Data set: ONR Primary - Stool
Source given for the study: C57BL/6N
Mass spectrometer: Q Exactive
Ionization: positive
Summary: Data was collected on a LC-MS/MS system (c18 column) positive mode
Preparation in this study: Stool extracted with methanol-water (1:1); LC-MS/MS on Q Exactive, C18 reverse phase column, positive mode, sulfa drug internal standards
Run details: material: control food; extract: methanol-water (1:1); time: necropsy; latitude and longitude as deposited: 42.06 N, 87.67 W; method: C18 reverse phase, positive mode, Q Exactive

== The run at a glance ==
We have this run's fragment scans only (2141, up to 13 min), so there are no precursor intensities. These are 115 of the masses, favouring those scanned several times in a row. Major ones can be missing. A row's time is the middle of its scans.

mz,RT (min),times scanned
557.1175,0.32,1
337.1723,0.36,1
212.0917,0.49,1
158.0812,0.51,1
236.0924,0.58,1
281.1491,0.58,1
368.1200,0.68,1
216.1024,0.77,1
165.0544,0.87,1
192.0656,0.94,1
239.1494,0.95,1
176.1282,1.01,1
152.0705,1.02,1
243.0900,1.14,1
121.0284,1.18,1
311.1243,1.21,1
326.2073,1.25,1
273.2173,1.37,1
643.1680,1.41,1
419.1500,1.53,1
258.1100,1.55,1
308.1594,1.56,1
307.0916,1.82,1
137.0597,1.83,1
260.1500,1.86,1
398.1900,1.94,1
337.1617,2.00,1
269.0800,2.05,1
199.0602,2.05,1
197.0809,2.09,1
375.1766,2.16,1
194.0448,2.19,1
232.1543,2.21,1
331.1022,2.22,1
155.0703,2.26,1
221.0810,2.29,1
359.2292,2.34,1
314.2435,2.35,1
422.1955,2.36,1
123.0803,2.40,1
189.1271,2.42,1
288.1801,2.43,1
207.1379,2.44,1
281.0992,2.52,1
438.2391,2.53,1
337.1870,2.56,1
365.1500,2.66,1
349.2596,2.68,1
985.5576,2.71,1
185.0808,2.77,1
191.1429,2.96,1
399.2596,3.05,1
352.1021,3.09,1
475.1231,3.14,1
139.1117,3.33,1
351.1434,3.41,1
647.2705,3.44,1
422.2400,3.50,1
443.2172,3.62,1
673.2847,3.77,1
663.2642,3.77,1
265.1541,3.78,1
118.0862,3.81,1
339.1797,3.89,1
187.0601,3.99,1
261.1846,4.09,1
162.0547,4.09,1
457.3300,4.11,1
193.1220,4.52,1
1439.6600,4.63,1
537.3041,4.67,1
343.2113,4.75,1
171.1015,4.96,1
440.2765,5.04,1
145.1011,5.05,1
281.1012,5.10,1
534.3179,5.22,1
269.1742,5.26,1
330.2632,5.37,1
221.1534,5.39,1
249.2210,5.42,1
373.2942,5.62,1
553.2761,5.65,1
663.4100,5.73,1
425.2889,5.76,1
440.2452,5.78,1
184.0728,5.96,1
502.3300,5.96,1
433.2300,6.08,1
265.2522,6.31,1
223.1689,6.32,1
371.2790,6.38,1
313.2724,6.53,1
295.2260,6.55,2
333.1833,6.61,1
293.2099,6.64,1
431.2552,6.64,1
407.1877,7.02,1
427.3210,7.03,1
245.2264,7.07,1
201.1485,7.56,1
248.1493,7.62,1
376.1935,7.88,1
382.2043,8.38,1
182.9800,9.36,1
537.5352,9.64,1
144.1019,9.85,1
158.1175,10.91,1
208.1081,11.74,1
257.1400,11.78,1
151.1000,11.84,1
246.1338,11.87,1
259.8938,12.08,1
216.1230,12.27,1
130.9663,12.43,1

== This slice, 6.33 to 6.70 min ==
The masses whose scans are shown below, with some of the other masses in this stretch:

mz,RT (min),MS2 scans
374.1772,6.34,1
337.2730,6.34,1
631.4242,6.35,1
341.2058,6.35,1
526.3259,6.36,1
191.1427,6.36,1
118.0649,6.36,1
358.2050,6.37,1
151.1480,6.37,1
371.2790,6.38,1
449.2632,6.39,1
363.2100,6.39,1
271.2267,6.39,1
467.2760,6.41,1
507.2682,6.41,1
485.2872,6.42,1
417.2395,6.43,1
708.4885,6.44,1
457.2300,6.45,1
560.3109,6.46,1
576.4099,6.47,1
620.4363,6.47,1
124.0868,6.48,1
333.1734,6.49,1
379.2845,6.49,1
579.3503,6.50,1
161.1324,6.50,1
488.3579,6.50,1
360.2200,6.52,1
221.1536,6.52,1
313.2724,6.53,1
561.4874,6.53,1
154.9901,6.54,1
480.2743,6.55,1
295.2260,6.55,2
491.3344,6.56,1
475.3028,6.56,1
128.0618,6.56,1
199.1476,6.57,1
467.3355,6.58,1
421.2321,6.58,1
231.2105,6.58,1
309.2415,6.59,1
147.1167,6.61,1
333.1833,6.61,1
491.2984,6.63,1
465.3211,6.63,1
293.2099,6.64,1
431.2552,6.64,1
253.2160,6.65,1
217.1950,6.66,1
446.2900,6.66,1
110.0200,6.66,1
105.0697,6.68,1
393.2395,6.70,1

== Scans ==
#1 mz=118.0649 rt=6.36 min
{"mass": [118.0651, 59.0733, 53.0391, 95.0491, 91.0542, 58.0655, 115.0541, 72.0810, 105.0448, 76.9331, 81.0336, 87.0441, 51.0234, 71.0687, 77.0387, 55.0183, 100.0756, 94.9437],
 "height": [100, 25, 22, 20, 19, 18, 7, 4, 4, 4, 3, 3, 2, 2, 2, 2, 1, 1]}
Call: Composition C8H8N+; not identified further.

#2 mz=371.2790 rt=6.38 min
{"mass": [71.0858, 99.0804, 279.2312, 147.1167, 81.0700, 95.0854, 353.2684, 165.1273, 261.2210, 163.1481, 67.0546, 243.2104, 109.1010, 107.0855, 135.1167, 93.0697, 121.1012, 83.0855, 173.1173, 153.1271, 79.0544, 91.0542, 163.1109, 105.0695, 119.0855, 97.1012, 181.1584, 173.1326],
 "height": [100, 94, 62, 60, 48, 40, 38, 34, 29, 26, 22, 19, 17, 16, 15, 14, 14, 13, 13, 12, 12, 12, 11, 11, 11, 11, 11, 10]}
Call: Likely the lipid MG 18:2;O (C21H38O5, [M+H]+). Estimated probability 0.71.
Peak formulas, by exact mass: 353.2684 C21H37O4+ loss of H2O | 279.2312 C18H31O2+ loss of C3H8O3 | 261.2210 C18H29O+ | 243.2104 C18H27+ | 181.1584 C12H21O+ | 173.1326 C13H17+ | 173.1173 C9H17O3+ | 165.1273 C11H17O+ | 163.1481 C12H19+ | 163.1109 C11H15O+ | 153.1271 C10H17O+ | 147.1167 C11H15+ | 135.1167 C10H15+ | 121.1012 C9H13+ | 119.0855 C9H11+ | 109.1010 C8H13+ | 107.0855 C8H11+ | 105.0695 C8H9+ | 99.0804 C6H11O+ | 97.1012 C7H13+ | 95.0854 C7H11+ | 93.0697 C7H9+ | 91.0542 C7H7+ | 83.0855 C6H11+ | 81.0700 C6H9+ | 79.0544 C6H7+ | 71.0858 C5H11+ | 67.0546 C5H7+

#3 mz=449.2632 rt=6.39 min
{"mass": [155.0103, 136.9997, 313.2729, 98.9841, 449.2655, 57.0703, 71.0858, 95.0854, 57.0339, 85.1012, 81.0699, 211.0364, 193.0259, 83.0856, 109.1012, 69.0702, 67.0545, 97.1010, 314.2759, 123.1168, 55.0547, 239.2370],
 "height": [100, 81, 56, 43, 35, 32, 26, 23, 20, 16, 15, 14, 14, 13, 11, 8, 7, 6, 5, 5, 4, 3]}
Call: Small ions: 109.1012 C8H13+, 97.1010 C7H13+, 95.0854 C7H11+, 85.1012 C6H13+, 83.0856 C6H11+, 81.0699 C6H9+, 71.0858 C5H11+, 69.0702 C5H9+, 67.0545 C5H7+, 57.0703 C4H9+, 57.0339 C3H5O+. Formula candidates: C20H43NaO7P+, score 0.10. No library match.

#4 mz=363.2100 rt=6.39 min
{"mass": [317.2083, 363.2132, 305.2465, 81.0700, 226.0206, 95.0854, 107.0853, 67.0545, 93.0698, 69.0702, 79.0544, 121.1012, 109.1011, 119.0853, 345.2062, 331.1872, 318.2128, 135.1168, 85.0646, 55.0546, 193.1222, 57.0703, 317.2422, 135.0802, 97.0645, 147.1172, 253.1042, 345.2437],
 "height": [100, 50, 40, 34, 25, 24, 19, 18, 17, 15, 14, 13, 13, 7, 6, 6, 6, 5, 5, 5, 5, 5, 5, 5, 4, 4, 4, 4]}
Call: Small ions: 135.1168 C10H15+, 121.1012 C9H13+, 119.0853 C9H11+, 109.1011 C8H13+, 107.0853 C8H11+, 95.0854 C7H11+, 93.0698 C7H9+, 85.0646 C5H9O+, 81.0700 C6H9+, 79.0544 C6H7+, 69.0702 C5H9+, 67.0545 C5H7+, 55.0546 C4H7+. No formula scored well. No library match.

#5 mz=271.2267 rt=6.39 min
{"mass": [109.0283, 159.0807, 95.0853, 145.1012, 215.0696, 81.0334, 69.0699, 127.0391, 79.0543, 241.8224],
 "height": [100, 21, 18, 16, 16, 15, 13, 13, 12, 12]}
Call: Ion formula probably C16H31O3+. A better scan would help confirm this.

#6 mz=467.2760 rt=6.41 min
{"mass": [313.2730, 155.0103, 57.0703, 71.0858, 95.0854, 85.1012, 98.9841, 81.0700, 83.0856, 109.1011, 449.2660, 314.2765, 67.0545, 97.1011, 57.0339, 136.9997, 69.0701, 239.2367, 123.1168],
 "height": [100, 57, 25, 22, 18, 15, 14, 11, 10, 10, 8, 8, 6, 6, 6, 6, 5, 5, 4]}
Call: Ion formula probably C22H44O8P+. Estimated probability 0.68. Likely class: Glycerophospholipids.
Peak formulas, by exact mass: 449.2660 C22H42O7P+ loss of H2O | 313.2730 C19H37O3+ | 239.2367 C16H31O+ | 155.0103 C3H8O5P+ | 136.9997 C3H6O4P+ | 123.1168 C9H15+ | 109.1011 C8H13+ | 98.9841 H4O4P+ | 97.1011 C7H13+ | 95.0854 C7H11+ | 85.1012 C6H13+ | 83.0856 C6H11+ | 81.0700 C6H9+ | 71.0858 C5H11+ | 69.0701 C5H9+ | 67.0545 C5H7+ | 57.0703 C4H9+ | 57.0339 C3H5O+

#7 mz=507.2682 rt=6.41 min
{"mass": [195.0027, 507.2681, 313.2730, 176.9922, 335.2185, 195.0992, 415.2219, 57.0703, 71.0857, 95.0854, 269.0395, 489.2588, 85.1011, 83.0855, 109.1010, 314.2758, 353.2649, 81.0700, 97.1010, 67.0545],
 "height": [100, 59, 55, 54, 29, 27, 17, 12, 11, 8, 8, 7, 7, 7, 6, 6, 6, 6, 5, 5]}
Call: Likely the lipid LPG 16:0 (C22H45O9P, [M+Na]+). Estimated probability 0.86.
Peak formulas, by exact mass: 507.2681 C22H45NaO9P+ (precursor) | 489.2588 C22H43NaO8P+ loss of H2O | 415.2219 C19H37NaO6P+ loss of C3H8O3 | 353.2649 C19H38NaO4+ | 313.2730 C19H37O3+ | 195.0992 C9H16NaO3+ | 195.0027 C3H9NaO6P+ | 176.9922 C3H7NaO5P+ | 109.1010 C8H13+ | 97.1010 C7H13+ | 95.0854 C7H11+ | 85.1011 C6H13+ | 83.0855 C6H11+ | 81.0700 C6H9+ | 71.0857 C5H11+ | 67.0545 C5H7+ | 57.0703 C4H9+

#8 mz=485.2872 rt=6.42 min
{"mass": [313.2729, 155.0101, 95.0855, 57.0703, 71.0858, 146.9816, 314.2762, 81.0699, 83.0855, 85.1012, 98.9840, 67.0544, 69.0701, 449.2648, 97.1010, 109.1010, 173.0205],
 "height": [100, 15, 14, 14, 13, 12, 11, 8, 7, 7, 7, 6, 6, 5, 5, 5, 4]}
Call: Appears at about the same time as scan 7, and the two masses fit one molecule, C22H45O9P, as [M+Na]+ there and [M+H]+ here. Tentatively the lipid LPG 16:0 (C22H45O9P, [M+H]+). Estimated probability 0.68.
Peak formulas, by exact mass: 449.2648 C22H42O7P+ loss of 2 H2O | 313.2729 C19H37O3+ | 155.0101 C3H8O5P+ | 109.1010 C8H13+ | 98.9840 H4O4P+ | 97.1010 C7H13+ | 95.0855 C7H11+ | 85.1012 C6H13+ | 83.0855 C6H11+ | 81.0699 C6H9+ | 71.0858 C5H11+ | 69.0701 C5H9+ | 67.0544 C5H7+ | 57.0703 C4H9+

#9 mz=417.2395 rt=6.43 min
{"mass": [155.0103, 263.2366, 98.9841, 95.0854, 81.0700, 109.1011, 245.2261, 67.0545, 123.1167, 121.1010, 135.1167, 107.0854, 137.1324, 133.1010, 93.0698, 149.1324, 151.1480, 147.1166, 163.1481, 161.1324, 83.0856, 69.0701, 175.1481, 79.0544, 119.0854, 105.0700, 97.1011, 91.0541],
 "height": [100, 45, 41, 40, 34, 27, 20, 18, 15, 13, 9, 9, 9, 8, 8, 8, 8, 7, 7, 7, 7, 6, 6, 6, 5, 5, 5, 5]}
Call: Ion formula probably C21H38O6P+. Estimated probability 0.64.
Peak formulas, by exact mass: 263.2366 C18H31O+ | 245.2261 C18H29+ | 175.1481 C13H19+ | 163.1481 C12H19+ | 161.1324 C12H17+ | 155.0103 C3H8O5P+ | 151.1480 C11H19+ | 149.1324 C11H17+ | 147.1166 C11H15+ | 137.1324 C10H17+ | 135.1167 C10H15+ | 133.1010 C10H13+ | 123.1167 C9H15+ | 121.1010 C9H13+ | 119.0854 C9H11+ | 109.1011 C8H13+ | 107.0854 C8H11+ | 105.0700 C8H9+ | 98.9841 H4O4P+ | 97.1011 C7H13+ | 95.0854 C7H11+ | 93.0698 C7H9+ | 91.0541 C7H7+ | 83.0856 C6H11+ | 81.0700 C6H9+ | 79.0544 C6H7+ | 69.0701 C5H9+ | 67.0545 C5H7+
Candidates for C21H37O6P [M+H]+, with the chance of each: CPA(18:2(9Z,12Z)/0:0), CCCCCC=CCC=CCCCCCCCC(=O)OCC1COP(=O)(O)O1: 0.43 | other: 0.57

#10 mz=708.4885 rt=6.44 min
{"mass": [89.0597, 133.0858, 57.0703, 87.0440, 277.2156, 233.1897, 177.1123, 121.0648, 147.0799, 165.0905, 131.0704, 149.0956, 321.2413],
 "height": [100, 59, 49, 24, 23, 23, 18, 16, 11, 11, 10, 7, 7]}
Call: Likely Octoxynol-11, CC(C)(C)CC(C)(C)c1ccc(OCCOCCOCCOCCOCCOCCOCCOCCOCCOCCOCCO)cc1 (C36H66O12, [M+NH4]+). Estimated probability 0.76. Likely class: Benzene and substituted derivatives.
Peak formulas, by exact mass: 321.2413 C20H33O3+ (*CCOCCOCCOc1ccc(C(C)(C)CC(C)(C)C)cc1) | 277.2156 C18H29O2+ (*CCOCCOc1ccc(C(C)(C)CC(C)(C)C)cc1) | 233.1897 C16H25O+ (*CCOc1ccc(C(C)(C)CC(C)(C)C)cc1) | 177.1123 C8H17O4+ (*CCOCCOCCOCCO) | 165.0905 C10H13O2+ | 149.0956 C10H13O+ | 147.0799 C10H11O+ | 133.0858 C6H13O3+ (*CCOCCOCCO) | 131.0704 C6H11O3+ | 121.0648 C8H9O+ | 89.0597 C4H9O2+ (*CCOCCO) | 87.0440 C4H7O2+ | 57.0703 C4H9+ (*C(C)(C)C)
Candidates for C36H66O12 [M+NH4]+, with the chance of each: Octoxynol-11, CC(C)(C)CC(C)(C)c1ccc(OCCOCCOCCOCCOCCOCCOCCOCCOCCOCCOCCO)cc1: 0.76 | CCCCCCCCc1ccc(OCCOCCOCCOCCOCCOCCOCCOCCOCCOCCOCCO)cc1: 0.03 | other: 0.21

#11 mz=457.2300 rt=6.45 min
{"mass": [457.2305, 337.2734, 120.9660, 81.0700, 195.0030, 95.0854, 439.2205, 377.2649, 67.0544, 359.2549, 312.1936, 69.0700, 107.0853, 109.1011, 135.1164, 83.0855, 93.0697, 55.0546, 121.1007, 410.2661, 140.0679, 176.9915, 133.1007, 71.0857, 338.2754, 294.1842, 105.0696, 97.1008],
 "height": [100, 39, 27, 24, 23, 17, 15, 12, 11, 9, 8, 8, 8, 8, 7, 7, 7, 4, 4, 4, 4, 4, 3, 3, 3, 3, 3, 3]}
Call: Composition C21H39NaO7P+; not identified further. Estimated probability 0.94. Likely class: Glycerophospholipids.
Peak formulas, by exact mass: 457.2305 C21H39NaO7P+ (precursor) | 439.2205 C21H37NaO6P+ loss of H2O | 377.2649 C21H38NaO4+ loss of HPO3 | 359.2549 C21H36NaO3+ loss of H3PO4 | 195.0030 C3H9NaO6P+ | 176.9915 C3H7NaO5P+ | 135.1164 C10H15+ | 133.1007 C10H13+ | 121.1007 C9H13+ | 109.1011 C8H13+ | 107.0853 C8H11+ | 105.0696 C8H9+ | 97.1008 C7H13+ | 95.0854 C7H11+ | 93.0697 C7H9+ | 83.0855 C6H11+ | 81.0700 C6H9+ | 71.0857 C5H11+ | 69.0700 C5H9+ | 67.0544 C5H7+ | 55.0546 C4H7+

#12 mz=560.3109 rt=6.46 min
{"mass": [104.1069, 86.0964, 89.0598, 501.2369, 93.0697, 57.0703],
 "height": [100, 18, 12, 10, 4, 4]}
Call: Likely the lipid LPC 18:1 (C26H52NO7P, [M+K]+). Estimated probability 0.86.
Peak formulas, by exact mass: 501.2369 C23H43KO7P+ loss of C3H9N | 104.1069 C5H14NO+ | 86.0964 C5H12N+

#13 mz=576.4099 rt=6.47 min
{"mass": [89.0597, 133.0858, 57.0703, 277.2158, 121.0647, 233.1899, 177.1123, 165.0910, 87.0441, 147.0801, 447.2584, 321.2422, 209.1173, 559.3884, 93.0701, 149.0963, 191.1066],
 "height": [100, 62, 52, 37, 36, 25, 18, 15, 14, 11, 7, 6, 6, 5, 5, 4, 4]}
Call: [M+NH4]+ of C30H54O9; best candidate, uncertain: Anapoe-X-114, CC(C)(C)CC(C)(C)c1ccc(OCCOCCOCCOCCOCCOCCOCCOCCO)cc1. Estimated probability 0.54.
Peak formulas, by exact mass: 447.2584 C22H39O9+ | 277.2158 C18H29O2+ | 233.1899 C16H25O+ | 209.1173 C12H17O3+ | 191.1066 C12H15O2+ | 177.1123 C8H17O4+ | 165.0910 C10H13O2+ | 149.0963 C10H13O+ | 147.0801 C10H11O+ | 133.0858 C6H13O3+ | 121.0647 C8H9O+ | 93.0701 C7H9+ | 89.0597 C4H9O2+ | 87.0441 C4H7O2+ | 57.0703 C4H9+
Candidates for C30H54O9 [M+NH4]+, with the chance of each: Anapoe-X-114, CC(C)(C)CC(C)(C)c1ccc(OCCOCCOCCOCCOCCOCCOCCOCCO)cc1: 0.54 | CCCCCCCCc1ccc(OCCOCCOCCOCCOCCOCCOCCOCCO)cc1: 0.11 | other: 0.35

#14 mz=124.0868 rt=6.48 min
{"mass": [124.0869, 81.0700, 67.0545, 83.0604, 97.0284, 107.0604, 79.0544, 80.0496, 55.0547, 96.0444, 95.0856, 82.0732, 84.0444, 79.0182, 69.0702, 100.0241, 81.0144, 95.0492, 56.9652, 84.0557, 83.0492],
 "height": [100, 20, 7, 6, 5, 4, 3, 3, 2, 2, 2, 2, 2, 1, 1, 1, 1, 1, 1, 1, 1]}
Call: Composition C6H10N3+; not identified further.

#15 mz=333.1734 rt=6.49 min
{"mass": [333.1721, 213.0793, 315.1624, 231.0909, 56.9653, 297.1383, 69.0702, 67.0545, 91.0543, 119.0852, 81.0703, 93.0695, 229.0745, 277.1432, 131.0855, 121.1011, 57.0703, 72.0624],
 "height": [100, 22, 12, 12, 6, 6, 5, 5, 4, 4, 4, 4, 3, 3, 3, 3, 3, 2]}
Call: Precursor loses H2O to 315.1624. Small ions: 131.0855 C10H11+, 121.1011 C9H13+, 119.0852 C9H11+, 93.0695 C7H9+, 91.0543 C7H7+, 81.0703 C6H9+, 69.0702 C5H9+, 67.0545 C5H7+, 57.0703 C4H9+. Often a marker: 91.0543 (benzyl or tropylium); isomers are possible. No formula scored well. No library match.

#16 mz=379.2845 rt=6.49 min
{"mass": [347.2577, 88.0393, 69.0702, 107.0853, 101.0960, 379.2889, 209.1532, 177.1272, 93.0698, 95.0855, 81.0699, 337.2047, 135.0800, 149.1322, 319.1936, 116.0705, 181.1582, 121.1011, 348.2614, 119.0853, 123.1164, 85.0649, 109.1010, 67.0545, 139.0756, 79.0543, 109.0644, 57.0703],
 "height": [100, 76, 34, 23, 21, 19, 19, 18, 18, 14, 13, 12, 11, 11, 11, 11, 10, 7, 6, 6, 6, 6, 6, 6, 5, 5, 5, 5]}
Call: Ion formula probably C23H39O4+. A better scan would help confirm this. Estimated probability 0.72.
Peak formulas, by exact mass: 347.2577 C22H35O3+ loss of CH4O | 209.1532 C13H21O2+ | 181.1582 C12H21O+ | 177.1272 C12H17O+ | 149.1322 C11H17+ | 139.0756 C8H11O2+ | 135.0800 C9H11O+ | 123.1164 C9H15+ | 121.1011 C9H13+ | 119.0853 C9H11+ | 109.1010 C8H13+ | 109.0644 C7H9O+ | 107.0853 C8H11+ | 101.0960 C6H13O+ | 95.0855 C7H11+ | 93.0698 C7H9+ | 85.0649 C5H9O+ | 81.0699 C6H9+ | 79.0543 C6H7+ | 69.0702 C5H9+ | 67.0545 C5H7+ | 57.0703 C4H9+

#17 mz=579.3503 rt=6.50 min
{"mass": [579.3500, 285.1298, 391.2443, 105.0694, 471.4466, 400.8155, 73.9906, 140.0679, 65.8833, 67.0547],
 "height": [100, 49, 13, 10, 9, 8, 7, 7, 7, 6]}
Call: Small ions: 105.0694 C8H9+, 67.0547 C5H7+. No formula scored well. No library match.

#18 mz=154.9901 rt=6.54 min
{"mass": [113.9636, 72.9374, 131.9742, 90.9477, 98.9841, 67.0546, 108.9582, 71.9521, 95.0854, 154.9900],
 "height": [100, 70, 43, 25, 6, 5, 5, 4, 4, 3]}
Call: Likely inorganic or metal-containing ion. Estimated probability 0.80.

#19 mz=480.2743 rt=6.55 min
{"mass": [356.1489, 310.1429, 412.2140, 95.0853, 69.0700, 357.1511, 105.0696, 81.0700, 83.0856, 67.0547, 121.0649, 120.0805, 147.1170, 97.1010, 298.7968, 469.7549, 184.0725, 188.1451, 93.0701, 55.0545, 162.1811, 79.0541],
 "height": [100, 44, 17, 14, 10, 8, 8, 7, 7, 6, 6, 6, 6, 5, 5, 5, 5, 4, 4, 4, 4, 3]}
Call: Formula candidates: C29H38NO5+, score 0.64. Under C29H38NO5+: assigned ions: 356.1489 C20H22NO5+, 310.1429 C19H20NO3+, 147.1170 C11H15+, 121.0649 C8H9O+, 120.0805 C8H10N+, 105.0696 C8H9+, 97.1010 C7H13+, 95.0853 C7H11+, 93.0701 C7H9+, 83.0856 C6H11+, 81.0700 C6H9+, 69.0700 C5H9+, 67.0547 C5H7+, 55.0545 C4H7+. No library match.

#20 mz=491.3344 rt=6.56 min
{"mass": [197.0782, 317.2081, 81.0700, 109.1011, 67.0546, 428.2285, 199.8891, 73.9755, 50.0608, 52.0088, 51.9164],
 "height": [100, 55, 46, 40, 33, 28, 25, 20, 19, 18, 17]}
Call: Small ions: 109.1011 C8H13+, 81.0700 C6H9+, 67.0546 C5H7+. Formula candidates: C27H48NaO6+, score 0.15. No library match.

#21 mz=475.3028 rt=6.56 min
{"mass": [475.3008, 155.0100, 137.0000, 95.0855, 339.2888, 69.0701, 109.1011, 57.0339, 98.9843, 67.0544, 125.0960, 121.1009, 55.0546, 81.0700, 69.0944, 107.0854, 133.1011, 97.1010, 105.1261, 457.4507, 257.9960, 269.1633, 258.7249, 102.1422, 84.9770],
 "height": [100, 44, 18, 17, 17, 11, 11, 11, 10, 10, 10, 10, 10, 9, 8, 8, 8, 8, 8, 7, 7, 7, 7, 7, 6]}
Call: Small ions: 133.1011 C10H13+, 125.0960 C8H13O+, 121.1009 C9H13+, 109.1011 C8H13+, 107.0854 C8H11+, 97.1010 C7H13+, 95.0855 C7H11+, 81.0700 C6H9+, 69.0701 C5H9+, 67.0544 C5H7+, 57.0339 C3H5O+, 55.0546 C4H7+. Formula candidates: C26H44NaO6+, score 0.20. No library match.

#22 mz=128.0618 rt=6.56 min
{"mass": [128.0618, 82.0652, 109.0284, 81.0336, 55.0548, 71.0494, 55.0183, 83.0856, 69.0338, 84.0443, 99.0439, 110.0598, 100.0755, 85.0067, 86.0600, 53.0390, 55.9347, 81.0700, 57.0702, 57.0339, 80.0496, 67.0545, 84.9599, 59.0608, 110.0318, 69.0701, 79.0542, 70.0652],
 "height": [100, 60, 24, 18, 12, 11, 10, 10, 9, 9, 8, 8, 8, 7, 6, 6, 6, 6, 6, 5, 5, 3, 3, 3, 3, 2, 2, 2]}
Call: Small ions: 67.0545 C5H7+, 53.0390 C4H5+. No formula scored well. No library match.

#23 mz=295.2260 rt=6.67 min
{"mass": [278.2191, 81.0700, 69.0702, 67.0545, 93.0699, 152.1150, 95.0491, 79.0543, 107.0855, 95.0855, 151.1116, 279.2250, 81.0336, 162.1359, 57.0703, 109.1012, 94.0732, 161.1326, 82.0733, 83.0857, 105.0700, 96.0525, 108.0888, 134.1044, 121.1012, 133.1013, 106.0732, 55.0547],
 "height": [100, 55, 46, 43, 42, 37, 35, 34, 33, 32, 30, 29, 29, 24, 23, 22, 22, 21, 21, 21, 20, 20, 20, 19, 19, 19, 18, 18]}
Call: Composition C18H31O3+; not identified further. Estimated probability 0.99.
Peak formulas, by exact mass: 161.1326 C12H17+ | 151.1116 C10H15O+ | 133.1013 C10H13+ | 121.1012 C9H13+ | 109.1012 C8H13+ | 107.0855 C8H11+ | 105.0700 C8H9+ | 95.0855 C7H11+ | 95.0491 C6H7O+ | 93.0699 C7H9+ | 83.0857 C6H11+ | 81.0700 C6H9+ | 81.0336 C5H5O+ | 79.0543 C6H7+ | 69.0702 C5H9+ | 67.0545 C5H7+ | 57.0703 C4H9+ | 55.0547 C4H7+

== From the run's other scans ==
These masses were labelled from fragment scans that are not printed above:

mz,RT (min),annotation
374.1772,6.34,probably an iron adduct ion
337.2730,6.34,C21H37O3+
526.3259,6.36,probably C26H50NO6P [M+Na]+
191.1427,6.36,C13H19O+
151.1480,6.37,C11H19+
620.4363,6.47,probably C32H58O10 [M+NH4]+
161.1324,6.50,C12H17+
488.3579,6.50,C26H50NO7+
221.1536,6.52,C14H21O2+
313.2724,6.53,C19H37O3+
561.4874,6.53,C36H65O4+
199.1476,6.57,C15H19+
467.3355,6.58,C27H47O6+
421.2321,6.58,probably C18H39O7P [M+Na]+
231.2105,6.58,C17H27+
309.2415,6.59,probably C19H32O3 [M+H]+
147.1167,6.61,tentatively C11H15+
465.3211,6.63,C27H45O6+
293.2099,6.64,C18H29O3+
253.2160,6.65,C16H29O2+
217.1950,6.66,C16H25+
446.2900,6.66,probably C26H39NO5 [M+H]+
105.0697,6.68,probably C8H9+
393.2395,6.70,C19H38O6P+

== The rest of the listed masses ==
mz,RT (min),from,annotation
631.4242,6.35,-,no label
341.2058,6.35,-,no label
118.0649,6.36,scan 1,probably C8H8N+
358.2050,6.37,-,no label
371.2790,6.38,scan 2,"likely MG 18:2;O, C21H38O5 [M+H]+"
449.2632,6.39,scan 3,no label
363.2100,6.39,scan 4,no label
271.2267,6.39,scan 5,tentatively C16H31O3+
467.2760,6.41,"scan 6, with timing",probably [M+H-H2O]+ of the molecule that gives 507.2682 (likely LPG 16:0)
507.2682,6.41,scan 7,"likely LPG 16:0, C22H45O9P [M+Na]+"
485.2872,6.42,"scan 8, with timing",probably [M+H]+ of the molecule that gives 507.2682 (likely LPG 16:0)
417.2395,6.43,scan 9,tentatively C21H38O6P+
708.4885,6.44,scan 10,"likely Octoxynol-11, C36H66O12 [M+NH4]+, usually a lab contaminant"
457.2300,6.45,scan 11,C21H39NaO7P+
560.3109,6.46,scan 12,"likely LPC 18:1, C26H52NO7P [M+K]+"
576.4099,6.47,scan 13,"tentatively Anapoe-X-114, C30H54O9 [M+NH4]+, usually a lab contaminant"
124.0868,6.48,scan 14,probably C6H10N3+
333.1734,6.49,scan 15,no label
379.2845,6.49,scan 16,tentatively C23H39O4+
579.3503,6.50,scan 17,no label
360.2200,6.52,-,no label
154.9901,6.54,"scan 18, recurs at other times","probably an inorganic or metal-containing ion (perhaps background, or a peak's tail)"
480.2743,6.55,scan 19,no label
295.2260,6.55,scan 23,C18H31O3+
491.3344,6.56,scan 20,no label
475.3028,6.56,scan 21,no label
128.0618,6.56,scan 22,no label
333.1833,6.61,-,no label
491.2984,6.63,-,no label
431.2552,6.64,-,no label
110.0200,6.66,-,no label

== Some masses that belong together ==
- At 6.41 min, 3 masses probably come from one molecule, likely LPG 16:0 (C22H45O9P): 507.2682 [M+Na]+, 485.2872 [M+H]+ and 467.2760 [M+H-H2O]+.